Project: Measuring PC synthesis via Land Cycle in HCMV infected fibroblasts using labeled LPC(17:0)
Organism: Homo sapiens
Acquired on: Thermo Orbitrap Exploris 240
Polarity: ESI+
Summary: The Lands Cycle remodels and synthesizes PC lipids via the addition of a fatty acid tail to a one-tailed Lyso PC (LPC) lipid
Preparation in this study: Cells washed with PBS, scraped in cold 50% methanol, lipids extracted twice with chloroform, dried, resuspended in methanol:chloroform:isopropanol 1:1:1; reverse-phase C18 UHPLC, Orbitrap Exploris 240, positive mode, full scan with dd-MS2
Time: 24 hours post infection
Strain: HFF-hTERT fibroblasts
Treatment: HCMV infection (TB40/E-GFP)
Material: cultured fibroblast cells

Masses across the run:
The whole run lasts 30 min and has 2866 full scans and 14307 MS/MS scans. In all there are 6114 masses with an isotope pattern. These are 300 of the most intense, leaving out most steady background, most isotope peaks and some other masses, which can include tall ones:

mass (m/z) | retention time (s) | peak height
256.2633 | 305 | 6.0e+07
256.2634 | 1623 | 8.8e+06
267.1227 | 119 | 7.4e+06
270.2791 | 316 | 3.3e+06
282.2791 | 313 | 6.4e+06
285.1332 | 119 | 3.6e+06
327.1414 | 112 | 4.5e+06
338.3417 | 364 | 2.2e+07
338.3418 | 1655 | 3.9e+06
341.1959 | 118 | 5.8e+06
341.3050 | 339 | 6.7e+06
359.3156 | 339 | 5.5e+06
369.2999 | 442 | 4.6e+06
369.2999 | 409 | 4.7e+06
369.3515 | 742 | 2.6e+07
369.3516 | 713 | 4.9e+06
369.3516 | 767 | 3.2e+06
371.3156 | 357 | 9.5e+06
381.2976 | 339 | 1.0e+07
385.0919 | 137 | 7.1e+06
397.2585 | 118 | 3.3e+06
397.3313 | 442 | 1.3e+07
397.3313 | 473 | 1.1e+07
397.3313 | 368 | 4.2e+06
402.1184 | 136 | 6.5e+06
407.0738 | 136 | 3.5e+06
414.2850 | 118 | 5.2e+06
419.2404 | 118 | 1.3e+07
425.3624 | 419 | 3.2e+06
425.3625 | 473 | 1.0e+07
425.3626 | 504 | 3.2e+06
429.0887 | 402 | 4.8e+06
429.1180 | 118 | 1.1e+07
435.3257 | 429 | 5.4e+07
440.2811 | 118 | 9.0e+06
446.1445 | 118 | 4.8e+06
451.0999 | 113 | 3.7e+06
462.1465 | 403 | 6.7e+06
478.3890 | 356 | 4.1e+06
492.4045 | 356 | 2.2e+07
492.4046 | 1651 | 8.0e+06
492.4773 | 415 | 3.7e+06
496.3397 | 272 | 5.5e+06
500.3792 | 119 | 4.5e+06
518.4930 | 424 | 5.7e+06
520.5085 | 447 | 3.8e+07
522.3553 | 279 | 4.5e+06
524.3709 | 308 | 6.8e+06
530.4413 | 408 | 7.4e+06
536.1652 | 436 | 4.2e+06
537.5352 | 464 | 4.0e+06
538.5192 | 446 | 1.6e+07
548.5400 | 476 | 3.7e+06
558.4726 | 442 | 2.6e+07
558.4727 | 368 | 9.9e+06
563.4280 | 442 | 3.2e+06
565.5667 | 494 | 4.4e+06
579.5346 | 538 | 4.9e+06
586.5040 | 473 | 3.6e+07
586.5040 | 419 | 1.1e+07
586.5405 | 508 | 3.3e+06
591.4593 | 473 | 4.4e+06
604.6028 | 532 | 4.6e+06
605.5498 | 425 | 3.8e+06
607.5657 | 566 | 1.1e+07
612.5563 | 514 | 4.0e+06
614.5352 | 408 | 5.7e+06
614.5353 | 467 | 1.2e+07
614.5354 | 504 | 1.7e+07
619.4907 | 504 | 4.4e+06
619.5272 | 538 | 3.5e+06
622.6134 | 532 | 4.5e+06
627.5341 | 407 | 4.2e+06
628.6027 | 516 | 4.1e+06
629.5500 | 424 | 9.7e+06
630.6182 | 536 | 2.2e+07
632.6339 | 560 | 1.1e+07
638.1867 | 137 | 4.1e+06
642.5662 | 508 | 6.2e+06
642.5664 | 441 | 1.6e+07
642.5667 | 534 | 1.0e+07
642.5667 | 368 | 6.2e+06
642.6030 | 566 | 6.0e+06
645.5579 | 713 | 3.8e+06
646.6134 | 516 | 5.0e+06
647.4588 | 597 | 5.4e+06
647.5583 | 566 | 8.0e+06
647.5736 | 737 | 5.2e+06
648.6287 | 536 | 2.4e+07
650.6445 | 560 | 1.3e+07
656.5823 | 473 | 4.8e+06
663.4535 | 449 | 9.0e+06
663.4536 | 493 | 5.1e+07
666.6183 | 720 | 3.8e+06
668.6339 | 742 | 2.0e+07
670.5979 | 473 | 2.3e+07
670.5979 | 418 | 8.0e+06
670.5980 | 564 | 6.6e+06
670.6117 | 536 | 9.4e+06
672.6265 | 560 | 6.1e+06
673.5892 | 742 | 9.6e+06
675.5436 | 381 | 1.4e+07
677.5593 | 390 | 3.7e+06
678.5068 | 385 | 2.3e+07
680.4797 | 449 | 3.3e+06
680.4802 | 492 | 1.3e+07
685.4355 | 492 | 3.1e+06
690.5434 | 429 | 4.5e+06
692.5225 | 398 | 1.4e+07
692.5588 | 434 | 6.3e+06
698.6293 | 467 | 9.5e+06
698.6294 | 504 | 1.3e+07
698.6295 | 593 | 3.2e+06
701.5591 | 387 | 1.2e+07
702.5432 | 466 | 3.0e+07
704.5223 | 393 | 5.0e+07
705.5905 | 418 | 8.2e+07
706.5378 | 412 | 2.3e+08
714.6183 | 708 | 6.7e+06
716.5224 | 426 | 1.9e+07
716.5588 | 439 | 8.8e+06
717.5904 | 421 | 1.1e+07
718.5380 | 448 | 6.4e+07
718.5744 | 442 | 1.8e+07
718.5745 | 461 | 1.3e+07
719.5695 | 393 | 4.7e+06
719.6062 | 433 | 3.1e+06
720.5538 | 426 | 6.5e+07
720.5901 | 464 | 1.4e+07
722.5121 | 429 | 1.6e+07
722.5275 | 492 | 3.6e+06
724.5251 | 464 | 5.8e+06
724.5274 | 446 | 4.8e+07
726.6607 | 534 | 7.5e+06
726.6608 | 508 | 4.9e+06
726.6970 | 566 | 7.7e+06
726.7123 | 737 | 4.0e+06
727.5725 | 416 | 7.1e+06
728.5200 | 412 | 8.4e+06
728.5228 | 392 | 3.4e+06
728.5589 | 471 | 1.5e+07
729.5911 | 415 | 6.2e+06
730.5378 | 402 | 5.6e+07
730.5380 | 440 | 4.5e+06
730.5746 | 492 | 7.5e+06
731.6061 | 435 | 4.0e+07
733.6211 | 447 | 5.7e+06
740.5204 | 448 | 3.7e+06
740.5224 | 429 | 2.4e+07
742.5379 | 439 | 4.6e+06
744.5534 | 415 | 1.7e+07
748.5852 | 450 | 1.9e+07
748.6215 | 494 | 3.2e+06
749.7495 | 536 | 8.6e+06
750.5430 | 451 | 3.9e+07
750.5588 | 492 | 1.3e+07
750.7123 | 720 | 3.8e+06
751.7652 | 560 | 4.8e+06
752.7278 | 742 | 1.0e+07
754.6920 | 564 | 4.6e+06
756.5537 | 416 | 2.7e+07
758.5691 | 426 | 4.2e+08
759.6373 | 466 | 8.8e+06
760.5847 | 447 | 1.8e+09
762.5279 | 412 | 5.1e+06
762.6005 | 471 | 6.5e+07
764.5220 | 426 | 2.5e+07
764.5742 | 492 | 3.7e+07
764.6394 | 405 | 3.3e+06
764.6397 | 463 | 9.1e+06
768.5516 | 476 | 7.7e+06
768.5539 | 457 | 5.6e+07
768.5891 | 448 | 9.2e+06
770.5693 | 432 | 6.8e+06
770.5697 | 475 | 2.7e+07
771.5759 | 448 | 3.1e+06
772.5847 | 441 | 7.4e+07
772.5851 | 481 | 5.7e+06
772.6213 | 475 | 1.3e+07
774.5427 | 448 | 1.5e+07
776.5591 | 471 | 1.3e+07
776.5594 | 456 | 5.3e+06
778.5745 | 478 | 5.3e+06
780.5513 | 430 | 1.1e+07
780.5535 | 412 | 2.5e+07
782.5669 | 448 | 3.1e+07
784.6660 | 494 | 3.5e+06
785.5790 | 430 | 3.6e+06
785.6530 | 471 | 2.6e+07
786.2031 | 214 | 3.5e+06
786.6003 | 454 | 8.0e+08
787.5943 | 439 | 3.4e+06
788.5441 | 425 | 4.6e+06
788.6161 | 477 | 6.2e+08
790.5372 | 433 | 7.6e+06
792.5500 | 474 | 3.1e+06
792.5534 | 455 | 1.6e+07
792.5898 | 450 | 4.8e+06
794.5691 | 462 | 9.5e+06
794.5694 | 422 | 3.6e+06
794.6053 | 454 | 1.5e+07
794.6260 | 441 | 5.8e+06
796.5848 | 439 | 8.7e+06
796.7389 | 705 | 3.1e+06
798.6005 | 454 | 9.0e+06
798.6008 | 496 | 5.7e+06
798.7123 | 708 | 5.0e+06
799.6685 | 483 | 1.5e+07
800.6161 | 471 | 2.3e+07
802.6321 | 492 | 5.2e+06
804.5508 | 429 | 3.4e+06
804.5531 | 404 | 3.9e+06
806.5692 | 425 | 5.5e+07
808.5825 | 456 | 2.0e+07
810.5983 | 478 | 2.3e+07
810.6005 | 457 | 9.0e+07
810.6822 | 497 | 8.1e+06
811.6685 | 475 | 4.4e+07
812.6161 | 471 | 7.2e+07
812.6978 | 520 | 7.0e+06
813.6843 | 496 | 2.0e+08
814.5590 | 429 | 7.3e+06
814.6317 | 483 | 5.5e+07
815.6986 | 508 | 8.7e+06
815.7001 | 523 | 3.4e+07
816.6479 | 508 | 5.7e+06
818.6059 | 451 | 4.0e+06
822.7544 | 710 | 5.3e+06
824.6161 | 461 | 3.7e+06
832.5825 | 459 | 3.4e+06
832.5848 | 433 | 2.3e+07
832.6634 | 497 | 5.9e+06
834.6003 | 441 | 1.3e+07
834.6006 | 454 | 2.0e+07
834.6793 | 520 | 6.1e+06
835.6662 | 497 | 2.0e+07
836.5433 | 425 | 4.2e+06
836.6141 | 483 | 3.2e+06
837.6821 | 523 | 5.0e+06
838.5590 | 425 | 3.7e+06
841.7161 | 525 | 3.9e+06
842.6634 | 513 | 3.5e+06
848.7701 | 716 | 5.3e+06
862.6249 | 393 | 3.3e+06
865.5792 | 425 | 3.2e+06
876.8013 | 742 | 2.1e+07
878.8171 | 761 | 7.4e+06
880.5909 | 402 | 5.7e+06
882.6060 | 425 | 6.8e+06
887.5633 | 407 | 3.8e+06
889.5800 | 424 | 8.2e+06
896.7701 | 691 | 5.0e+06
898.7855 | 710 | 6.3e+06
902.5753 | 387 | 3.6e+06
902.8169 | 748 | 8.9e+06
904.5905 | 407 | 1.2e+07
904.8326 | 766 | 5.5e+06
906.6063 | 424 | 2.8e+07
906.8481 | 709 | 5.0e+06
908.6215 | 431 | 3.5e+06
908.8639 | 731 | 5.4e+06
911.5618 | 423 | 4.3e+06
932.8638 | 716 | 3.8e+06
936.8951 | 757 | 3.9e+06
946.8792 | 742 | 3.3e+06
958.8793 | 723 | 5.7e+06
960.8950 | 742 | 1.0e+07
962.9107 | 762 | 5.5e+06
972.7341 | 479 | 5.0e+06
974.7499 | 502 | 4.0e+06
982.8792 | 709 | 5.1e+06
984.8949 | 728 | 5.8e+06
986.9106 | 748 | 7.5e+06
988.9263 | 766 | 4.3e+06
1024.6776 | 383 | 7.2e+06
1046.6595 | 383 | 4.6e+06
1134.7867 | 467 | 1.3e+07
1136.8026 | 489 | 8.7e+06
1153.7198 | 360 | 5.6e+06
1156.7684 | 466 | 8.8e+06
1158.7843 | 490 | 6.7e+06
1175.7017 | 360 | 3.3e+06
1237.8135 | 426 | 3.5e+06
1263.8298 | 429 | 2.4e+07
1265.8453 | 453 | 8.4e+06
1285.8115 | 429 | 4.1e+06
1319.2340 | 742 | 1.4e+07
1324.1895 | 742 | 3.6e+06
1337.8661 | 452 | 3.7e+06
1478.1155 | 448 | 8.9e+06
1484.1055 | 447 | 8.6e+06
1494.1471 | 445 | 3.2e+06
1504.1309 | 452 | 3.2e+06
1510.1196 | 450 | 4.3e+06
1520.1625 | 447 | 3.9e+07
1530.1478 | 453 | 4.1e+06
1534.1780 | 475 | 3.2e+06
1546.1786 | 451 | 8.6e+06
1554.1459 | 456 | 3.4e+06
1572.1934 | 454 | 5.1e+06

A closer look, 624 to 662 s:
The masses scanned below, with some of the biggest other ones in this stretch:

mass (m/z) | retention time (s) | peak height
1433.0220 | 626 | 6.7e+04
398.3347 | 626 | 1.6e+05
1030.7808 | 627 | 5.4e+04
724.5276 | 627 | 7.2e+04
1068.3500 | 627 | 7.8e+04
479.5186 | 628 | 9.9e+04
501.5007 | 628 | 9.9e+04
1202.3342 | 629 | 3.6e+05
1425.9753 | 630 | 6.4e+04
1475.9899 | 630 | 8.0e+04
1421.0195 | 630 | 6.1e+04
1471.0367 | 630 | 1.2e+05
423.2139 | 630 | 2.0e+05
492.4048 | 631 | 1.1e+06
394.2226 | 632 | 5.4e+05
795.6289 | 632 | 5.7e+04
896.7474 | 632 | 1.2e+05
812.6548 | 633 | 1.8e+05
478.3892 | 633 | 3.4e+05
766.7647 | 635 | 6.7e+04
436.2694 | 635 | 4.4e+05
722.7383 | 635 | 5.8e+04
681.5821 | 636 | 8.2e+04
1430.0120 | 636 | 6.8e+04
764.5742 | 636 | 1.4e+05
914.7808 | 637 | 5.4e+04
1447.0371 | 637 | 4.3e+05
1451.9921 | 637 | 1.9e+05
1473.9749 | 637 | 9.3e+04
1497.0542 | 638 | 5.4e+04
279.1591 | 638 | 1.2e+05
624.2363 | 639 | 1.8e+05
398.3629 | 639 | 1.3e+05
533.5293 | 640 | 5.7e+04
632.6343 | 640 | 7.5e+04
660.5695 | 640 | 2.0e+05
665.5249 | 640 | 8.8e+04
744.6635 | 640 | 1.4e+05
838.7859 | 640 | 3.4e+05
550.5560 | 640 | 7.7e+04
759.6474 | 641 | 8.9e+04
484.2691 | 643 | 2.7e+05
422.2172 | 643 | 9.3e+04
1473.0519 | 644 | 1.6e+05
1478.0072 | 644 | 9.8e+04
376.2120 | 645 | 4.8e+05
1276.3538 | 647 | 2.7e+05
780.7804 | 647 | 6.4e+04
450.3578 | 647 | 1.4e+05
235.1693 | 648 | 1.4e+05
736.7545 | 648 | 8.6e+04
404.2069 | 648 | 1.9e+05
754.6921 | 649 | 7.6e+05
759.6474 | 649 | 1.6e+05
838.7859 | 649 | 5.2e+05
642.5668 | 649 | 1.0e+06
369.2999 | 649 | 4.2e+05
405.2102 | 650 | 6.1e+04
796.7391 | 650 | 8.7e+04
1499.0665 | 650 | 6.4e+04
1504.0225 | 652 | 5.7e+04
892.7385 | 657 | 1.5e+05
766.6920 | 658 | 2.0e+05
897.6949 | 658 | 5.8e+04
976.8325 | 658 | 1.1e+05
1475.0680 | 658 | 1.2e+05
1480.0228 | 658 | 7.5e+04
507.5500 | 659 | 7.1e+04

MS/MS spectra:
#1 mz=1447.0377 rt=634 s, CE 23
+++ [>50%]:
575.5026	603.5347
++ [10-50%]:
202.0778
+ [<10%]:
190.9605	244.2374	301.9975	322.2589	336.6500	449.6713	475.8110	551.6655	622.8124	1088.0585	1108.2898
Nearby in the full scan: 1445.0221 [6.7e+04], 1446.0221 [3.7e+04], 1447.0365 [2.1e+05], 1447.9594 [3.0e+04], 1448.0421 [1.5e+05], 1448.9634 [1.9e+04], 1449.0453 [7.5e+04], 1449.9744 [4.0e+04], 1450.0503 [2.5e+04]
Best ion formula, uncertain: C79H150NO17P2+. Much of the strong signal is not assigned to this ion.

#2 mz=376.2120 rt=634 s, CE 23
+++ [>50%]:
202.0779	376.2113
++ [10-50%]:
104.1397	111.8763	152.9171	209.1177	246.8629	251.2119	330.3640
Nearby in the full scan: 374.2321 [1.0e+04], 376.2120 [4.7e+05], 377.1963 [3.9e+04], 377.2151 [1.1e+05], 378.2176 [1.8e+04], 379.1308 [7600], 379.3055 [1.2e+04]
Best ion formula, uncertain: C21H30NO5+. Confidence 0.66.
Peak formulas, by exact mass: m/z 209.1177 C12H17O3+; m/z 376.2113 C21H30NO5+ (precursor)

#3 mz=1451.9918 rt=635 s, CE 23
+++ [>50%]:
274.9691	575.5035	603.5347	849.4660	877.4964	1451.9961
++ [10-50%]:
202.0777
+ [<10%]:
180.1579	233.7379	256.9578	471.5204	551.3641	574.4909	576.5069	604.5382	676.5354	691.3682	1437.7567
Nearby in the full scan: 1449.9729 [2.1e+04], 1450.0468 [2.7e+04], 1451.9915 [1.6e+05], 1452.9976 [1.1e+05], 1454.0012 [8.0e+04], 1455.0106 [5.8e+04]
Comes out with scan 1, and the two masses fit one molecule, C79H146O17P2, as [M+NH4]+ there and [M+Na]+ here. The ion is then C79H146NaO17P2+.

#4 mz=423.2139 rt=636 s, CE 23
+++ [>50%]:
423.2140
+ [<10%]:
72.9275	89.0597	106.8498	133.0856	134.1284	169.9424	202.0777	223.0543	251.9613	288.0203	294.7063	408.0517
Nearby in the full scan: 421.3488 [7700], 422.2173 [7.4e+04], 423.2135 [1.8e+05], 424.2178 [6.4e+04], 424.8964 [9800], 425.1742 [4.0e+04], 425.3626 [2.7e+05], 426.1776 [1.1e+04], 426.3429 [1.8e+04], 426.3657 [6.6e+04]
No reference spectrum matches. Formula candidates: C24H32NaO5+, score 0.18.

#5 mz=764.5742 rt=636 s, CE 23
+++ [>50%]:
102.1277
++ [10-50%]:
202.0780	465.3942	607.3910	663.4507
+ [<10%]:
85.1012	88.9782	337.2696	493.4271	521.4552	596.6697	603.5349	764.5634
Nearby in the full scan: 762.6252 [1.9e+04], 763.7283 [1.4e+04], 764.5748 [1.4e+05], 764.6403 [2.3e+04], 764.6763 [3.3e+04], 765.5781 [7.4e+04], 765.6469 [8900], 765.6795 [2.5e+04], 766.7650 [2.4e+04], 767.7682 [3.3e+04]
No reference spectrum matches. No confident formula.

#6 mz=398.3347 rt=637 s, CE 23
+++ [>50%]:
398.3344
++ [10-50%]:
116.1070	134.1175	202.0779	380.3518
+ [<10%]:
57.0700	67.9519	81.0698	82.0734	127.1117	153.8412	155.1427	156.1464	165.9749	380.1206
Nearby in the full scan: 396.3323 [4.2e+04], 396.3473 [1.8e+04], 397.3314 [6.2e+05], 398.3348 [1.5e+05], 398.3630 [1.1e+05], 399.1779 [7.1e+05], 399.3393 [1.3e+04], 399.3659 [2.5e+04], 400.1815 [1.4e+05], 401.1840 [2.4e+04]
The ion is C24H45O4+. What was isolated is the M+1 isotope of that ion.

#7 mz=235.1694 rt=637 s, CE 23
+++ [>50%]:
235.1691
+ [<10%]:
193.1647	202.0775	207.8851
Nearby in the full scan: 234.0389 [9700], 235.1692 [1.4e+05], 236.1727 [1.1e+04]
Best ion formula, uncertain: C15H23O2+. This scan alone may not settle the call.

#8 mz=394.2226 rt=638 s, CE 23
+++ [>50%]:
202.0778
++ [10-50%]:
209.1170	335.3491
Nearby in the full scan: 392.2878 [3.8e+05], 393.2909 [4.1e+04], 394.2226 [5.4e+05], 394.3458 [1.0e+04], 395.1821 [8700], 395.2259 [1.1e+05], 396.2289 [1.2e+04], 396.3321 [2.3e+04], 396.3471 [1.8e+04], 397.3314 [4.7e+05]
Best ion formula, uncertain: C21H32NO6+. This ion alone may not settle the call. Confidence 0.72.
Peak formulas, by exact mass: m/z 209.1170 C12H17O3+

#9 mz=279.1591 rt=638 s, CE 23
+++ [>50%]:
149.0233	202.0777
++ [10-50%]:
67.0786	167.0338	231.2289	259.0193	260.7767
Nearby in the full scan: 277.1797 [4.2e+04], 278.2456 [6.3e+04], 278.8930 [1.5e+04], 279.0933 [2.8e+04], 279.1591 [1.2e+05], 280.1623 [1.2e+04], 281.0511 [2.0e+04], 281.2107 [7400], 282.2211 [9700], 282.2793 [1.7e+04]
Ion C16H23O4+, likely [M+H]+ of C16H22O4; structure open. Confidence 0.74. Class: Benzene and substituted derivatives.
Peak formulas, by exact mass: m/z 149.0233 C8H5O3+; m/z 167.0338 C8H7O4+

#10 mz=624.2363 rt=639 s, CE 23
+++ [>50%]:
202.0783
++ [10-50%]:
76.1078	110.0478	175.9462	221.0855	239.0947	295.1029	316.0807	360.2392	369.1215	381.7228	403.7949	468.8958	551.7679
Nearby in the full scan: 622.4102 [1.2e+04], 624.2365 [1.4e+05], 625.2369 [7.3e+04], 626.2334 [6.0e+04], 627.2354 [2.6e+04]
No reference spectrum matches. Formula candidates: C30H37F3N3O6S+, score 0.19.

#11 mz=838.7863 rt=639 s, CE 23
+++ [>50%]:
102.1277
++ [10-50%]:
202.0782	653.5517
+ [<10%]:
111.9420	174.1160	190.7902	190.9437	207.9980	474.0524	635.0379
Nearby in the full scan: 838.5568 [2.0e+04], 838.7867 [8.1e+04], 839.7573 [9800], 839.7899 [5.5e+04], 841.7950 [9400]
Best ion formula, uncertain: C52H104NO6+. This scan alone may not settle the call. Confidence 0.89.

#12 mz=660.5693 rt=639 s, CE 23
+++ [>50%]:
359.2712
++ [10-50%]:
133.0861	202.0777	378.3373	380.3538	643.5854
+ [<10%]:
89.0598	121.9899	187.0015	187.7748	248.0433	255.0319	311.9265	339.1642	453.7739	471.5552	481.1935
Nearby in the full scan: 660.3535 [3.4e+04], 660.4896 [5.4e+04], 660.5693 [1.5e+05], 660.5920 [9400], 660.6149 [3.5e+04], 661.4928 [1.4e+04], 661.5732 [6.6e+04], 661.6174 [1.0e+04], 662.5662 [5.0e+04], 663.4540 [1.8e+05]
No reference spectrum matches. Formula candidates: C38H79NO5P+, score 0.31.

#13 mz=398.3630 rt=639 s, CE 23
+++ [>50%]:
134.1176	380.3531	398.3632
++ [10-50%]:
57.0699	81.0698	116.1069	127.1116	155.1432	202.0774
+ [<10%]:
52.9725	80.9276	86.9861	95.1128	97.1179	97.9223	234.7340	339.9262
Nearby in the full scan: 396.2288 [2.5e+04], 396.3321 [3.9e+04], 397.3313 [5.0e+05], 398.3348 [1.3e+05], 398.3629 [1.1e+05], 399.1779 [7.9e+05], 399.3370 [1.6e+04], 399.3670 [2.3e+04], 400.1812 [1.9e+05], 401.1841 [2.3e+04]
Tentatively the lipid FA 18:1 amide of diisopropanolamine (C24H47NO3, [M+H]+). Confidence 0.57. The spectrum may be mixed.
Peak formulas, by exact mass: m/z 57.0699 C4H9+; m/z 81.0698 C6H9+; m/z 116.1069 C6H14NO+; m/z 127.1116 C8H15O+; m/z 134.1176 C6H16NO2+; m/z 155.1432 C10H19O+; m/z 380.3531 C24H46NO2+; m/z 398.3632 C24H48NO3+ (precursor)

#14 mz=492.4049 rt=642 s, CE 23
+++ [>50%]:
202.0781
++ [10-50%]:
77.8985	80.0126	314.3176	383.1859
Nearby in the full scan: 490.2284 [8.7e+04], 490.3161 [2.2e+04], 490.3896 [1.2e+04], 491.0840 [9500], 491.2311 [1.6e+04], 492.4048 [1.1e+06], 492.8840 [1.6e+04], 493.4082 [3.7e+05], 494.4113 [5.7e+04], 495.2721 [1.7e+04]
Best ion formula, uncertain: C30H54NO4+.

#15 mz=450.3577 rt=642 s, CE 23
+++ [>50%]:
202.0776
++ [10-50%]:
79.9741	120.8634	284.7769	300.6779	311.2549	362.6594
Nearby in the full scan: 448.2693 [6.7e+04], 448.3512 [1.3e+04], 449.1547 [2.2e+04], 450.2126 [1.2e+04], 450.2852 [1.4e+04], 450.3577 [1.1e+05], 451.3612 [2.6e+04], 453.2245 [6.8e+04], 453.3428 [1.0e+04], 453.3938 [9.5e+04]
Best ion formula, uncertain: C27H48NO4+. Much of the strong signal is not assigned to this ion.

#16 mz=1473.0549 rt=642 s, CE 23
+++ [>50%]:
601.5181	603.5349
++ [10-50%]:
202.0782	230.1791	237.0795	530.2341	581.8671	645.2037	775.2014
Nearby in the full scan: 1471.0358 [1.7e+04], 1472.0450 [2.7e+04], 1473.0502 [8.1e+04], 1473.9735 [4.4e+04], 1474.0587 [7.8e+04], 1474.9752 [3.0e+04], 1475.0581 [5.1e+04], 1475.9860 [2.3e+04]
Best ion formula, uncertain: C81H152NO17P2+. Much of the strong signal is not assigned to this ion.

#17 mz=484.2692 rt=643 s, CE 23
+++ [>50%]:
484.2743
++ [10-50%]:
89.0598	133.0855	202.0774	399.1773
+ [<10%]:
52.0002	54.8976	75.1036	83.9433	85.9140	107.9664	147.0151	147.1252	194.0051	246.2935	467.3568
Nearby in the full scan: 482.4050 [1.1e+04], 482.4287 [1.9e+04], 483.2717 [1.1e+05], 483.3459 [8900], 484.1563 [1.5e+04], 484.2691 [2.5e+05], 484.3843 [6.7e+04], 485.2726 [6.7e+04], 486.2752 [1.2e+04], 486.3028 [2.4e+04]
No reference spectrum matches. No confident formula.

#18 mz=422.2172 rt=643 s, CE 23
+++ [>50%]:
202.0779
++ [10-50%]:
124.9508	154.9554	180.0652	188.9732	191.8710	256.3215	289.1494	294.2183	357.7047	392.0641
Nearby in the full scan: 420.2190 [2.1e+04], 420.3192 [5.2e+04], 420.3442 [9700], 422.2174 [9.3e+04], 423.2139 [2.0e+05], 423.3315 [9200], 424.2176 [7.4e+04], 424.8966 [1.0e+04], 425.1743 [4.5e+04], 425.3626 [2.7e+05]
Best ion formula, uncertain: C22H32NO7+. Confidence 0.68.
Ranked candidates for C22H28O7 [M+NH4]+: Ursiniolide A, C=C1C(=O)OC2C=C(C)C(OC(C)=O)CC=C(C)CC(OC(=O)C3(C)OC3C)C12 18%; not listed 82%
Peak formulas, by exact mass: m/z 180.0652 C9H10NO3+; m/z 294.2183 C18H30O3+•

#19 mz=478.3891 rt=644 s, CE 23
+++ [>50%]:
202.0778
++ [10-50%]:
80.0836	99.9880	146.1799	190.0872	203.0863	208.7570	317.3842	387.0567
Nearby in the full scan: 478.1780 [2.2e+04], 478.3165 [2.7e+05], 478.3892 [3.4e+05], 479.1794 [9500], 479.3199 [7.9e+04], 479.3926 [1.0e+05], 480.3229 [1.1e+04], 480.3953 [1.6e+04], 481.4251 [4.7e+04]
Best ion formula, uncertain: C29H52NO4+.

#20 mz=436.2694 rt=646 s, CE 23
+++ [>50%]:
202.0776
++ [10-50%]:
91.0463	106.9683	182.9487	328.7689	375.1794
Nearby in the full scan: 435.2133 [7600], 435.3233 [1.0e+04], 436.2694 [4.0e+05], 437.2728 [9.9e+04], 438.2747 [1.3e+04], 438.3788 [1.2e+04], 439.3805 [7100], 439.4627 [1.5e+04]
Best ion formula, uncertain: C24H38NO6+. This scan alone may not settle the call.

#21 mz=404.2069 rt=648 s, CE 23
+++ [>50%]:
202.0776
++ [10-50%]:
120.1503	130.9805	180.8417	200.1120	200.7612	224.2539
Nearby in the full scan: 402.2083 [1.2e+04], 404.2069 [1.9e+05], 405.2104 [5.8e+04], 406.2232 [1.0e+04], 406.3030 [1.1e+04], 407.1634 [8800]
Best ion formula, uncertain: C22H30NO6+. This scan alone may not settle the call. Much of the strong signal is not assigned to this ion.

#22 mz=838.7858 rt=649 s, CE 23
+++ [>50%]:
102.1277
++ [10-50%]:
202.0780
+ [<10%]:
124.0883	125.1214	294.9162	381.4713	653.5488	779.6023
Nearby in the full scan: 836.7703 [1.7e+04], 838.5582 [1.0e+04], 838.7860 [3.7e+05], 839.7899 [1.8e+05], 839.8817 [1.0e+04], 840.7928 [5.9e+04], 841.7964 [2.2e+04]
Best ion formula, uncertain: C52H104NO6+. Confidence 0.88.

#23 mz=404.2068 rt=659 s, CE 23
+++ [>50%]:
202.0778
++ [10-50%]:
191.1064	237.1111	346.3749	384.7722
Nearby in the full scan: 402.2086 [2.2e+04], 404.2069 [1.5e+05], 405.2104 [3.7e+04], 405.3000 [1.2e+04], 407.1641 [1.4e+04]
The ion is C22H30NO6+. Confidence 0.91.
Peak formulas, by exact mass: m/z 191.1064 C12H15O2+; m/z 237.1111 C13H17O4+

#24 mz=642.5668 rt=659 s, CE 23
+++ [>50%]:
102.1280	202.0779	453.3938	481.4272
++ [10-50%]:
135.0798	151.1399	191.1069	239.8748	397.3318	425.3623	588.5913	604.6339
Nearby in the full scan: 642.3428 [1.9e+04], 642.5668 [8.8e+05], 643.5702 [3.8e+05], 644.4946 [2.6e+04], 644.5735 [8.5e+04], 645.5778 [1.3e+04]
The ion is C38H76NO6+. Confidence 1.00. Class: Glycerolipids.
Peak formulas, by exact mass: m/z 135.0798 C9H11O+; m/z 191.1069 C12H15O2+; m/z 397.3318 C24H45O4+; m/z 425.3623 C26H49O4+; m/z 453.3938 C28H53O4+

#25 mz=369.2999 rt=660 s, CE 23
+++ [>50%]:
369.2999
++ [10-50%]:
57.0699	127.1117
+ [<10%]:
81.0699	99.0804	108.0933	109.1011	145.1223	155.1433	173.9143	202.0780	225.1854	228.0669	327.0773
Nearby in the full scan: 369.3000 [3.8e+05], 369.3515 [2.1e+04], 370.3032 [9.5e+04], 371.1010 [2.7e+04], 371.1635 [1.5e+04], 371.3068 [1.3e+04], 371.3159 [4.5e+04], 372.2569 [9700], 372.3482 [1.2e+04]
The ion is C22H41O4+. Confidence 1.00. Class: Fatty Acyls.
Peak formulas, by exact mass: m/z 57.0699 C4H9+; m/z 81.0699 C6H9+; m/z 99.0804 C6H11O+; m/z 109.1011 C8H13+; m/z 127.1117 C8H15O+; m/z 145.1223 C8H17O2+; m/z 369.2999 C22H41O4+ (precursor)

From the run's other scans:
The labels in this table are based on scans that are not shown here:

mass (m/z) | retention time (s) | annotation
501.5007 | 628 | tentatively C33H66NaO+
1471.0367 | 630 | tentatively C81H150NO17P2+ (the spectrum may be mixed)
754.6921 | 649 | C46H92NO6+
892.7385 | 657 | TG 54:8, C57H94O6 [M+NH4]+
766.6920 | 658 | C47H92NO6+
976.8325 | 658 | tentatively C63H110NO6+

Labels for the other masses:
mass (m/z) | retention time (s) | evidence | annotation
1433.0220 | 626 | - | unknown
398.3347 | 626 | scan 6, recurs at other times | perhaps an isotope peak of C24H45O4+ (perhaps background, or a peak's tail)
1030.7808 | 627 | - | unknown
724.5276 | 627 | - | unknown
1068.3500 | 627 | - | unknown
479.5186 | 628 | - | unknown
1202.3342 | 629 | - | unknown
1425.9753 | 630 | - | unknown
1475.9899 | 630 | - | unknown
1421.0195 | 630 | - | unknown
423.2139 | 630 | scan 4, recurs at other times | unknown (perhaps background, or a peak's tail)
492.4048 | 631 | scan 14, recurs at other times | tentatively C30H54NO4+ (perhaps background, or a peak's tail)
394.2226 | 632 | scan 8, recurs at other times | tentatively C21H32NO6+ (perhaps background, or a peak's tail)
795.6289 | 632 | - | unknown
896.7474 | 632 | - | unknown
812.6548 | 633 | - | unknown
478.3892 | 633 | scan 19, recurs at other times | tentatively C29H52NO4+ (perhaps background, or a peak's tail)
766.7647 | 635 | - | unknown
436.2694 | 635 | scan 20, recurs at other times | tentatively C24H38NO6+ (perhaps background, or a peak's tail)
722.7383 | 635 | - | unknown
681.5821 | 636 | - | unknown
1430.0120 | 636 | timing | probably [M+H]+ of the molecule that gives 1447.0371 (tentatively C79H146O17P2)
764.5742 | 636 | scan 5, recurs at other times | unknown (perhaps background, or a peak's tail)
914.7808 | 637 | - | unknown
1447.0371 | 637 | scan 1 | tentatively C79H150NO17P2+ (the spectrum may be mixed), which with 1430.0120, 1451.9921 and 1473.9749 fits [M+NH4]+ of C79H146O17P2
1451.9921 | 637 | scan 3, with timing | probably [M+Na]+ of the molecule that gives 1447.0371 (tentatively C79H146O17P2)
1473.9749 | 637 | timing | probably [M+2Na-H]+ of the molecule that gives 1447.0371 (tentatively C79H146O17P2)
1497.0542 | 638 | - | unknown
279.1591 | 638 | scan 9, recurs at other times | probably C16H22O4 [M+H]+ (perhaps background, or a peak's tail)
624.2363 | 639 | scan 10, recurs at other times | unknown (perhaps background, or a peak's tail)
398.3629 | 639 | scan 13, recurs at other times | tentatively FA 18:1 amide of diisopropanolamine, C24H47NO3 [M+H]+ (the spectrum may be mixed), usually a lab contaminant (perhaps background, or a peak's tail)
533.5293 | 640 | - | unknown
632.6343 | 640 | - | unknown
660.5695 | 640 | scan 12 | unknown
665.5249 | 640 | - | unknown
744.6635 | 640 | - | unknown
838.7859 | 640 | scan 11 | tentatively C52H104NO6+
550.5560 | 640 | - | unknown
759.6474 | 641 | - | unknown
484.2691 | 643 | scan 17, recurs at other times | unknown (perhaps background, or a peak's tail)
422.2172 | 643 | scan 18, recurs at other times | tentatively C22H32NO7+ (perhaps background, or a peak's tail)
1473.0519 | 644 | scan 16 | tentatively C81H152NO17P2+ (the spectrum may be mixed)
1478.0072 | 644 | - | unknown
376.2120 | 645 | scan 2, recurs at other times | tentatively C21H30NO5+ (perhaps background, or a peak's tail)
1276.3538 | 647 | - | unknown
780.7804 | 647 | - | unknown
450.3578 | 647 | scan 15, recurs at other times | tentatively C27H48NO4+ (the spectrum may be mixed) (perhaps background, or a peak's tail)
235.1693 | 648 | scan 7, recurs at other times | tentatively C15H23O2+ (perhaps background, or a peak's tail)
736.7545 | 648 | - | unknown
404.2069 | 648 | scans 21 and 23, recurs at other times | tentatively C22H30NO6+ (the spectrum may be mixed) (perhaps background, or a peak's tail)
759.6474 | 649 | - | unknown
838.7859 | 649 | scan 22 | tentatively C52H104NO6+
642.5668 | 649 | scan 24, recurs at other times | C38H76NO6+ (perhaps background, or a peak's tail)
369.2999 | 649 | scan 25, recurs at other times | C22H41O4+ (perhaps background, or a peak's tail)
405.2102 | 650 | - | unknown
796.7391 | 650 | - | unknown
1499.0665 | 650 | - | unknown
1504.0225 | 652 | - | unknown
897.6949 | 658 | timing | probably [M+Na]+ of the molecule that gives 892.7385 (TG 54:8)
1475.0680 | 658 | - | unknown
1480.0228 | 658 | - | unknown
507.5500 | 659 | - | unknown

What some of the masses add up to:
- At 637 s, 4 masses probably come from one molecule, C79H146O17P2: 1447.0371 [M+NH4]+, 1430.0120 [M+H]+, 1451.9921 [M+Na]+ and 1473.9749 [M+2Na-H]+.
- At 657 s, 2 masses probably come from one molecule, TG 54:8 (C57H94O6): 892.7385 [M+NH4]+ and 897.6949 [M+Na]+.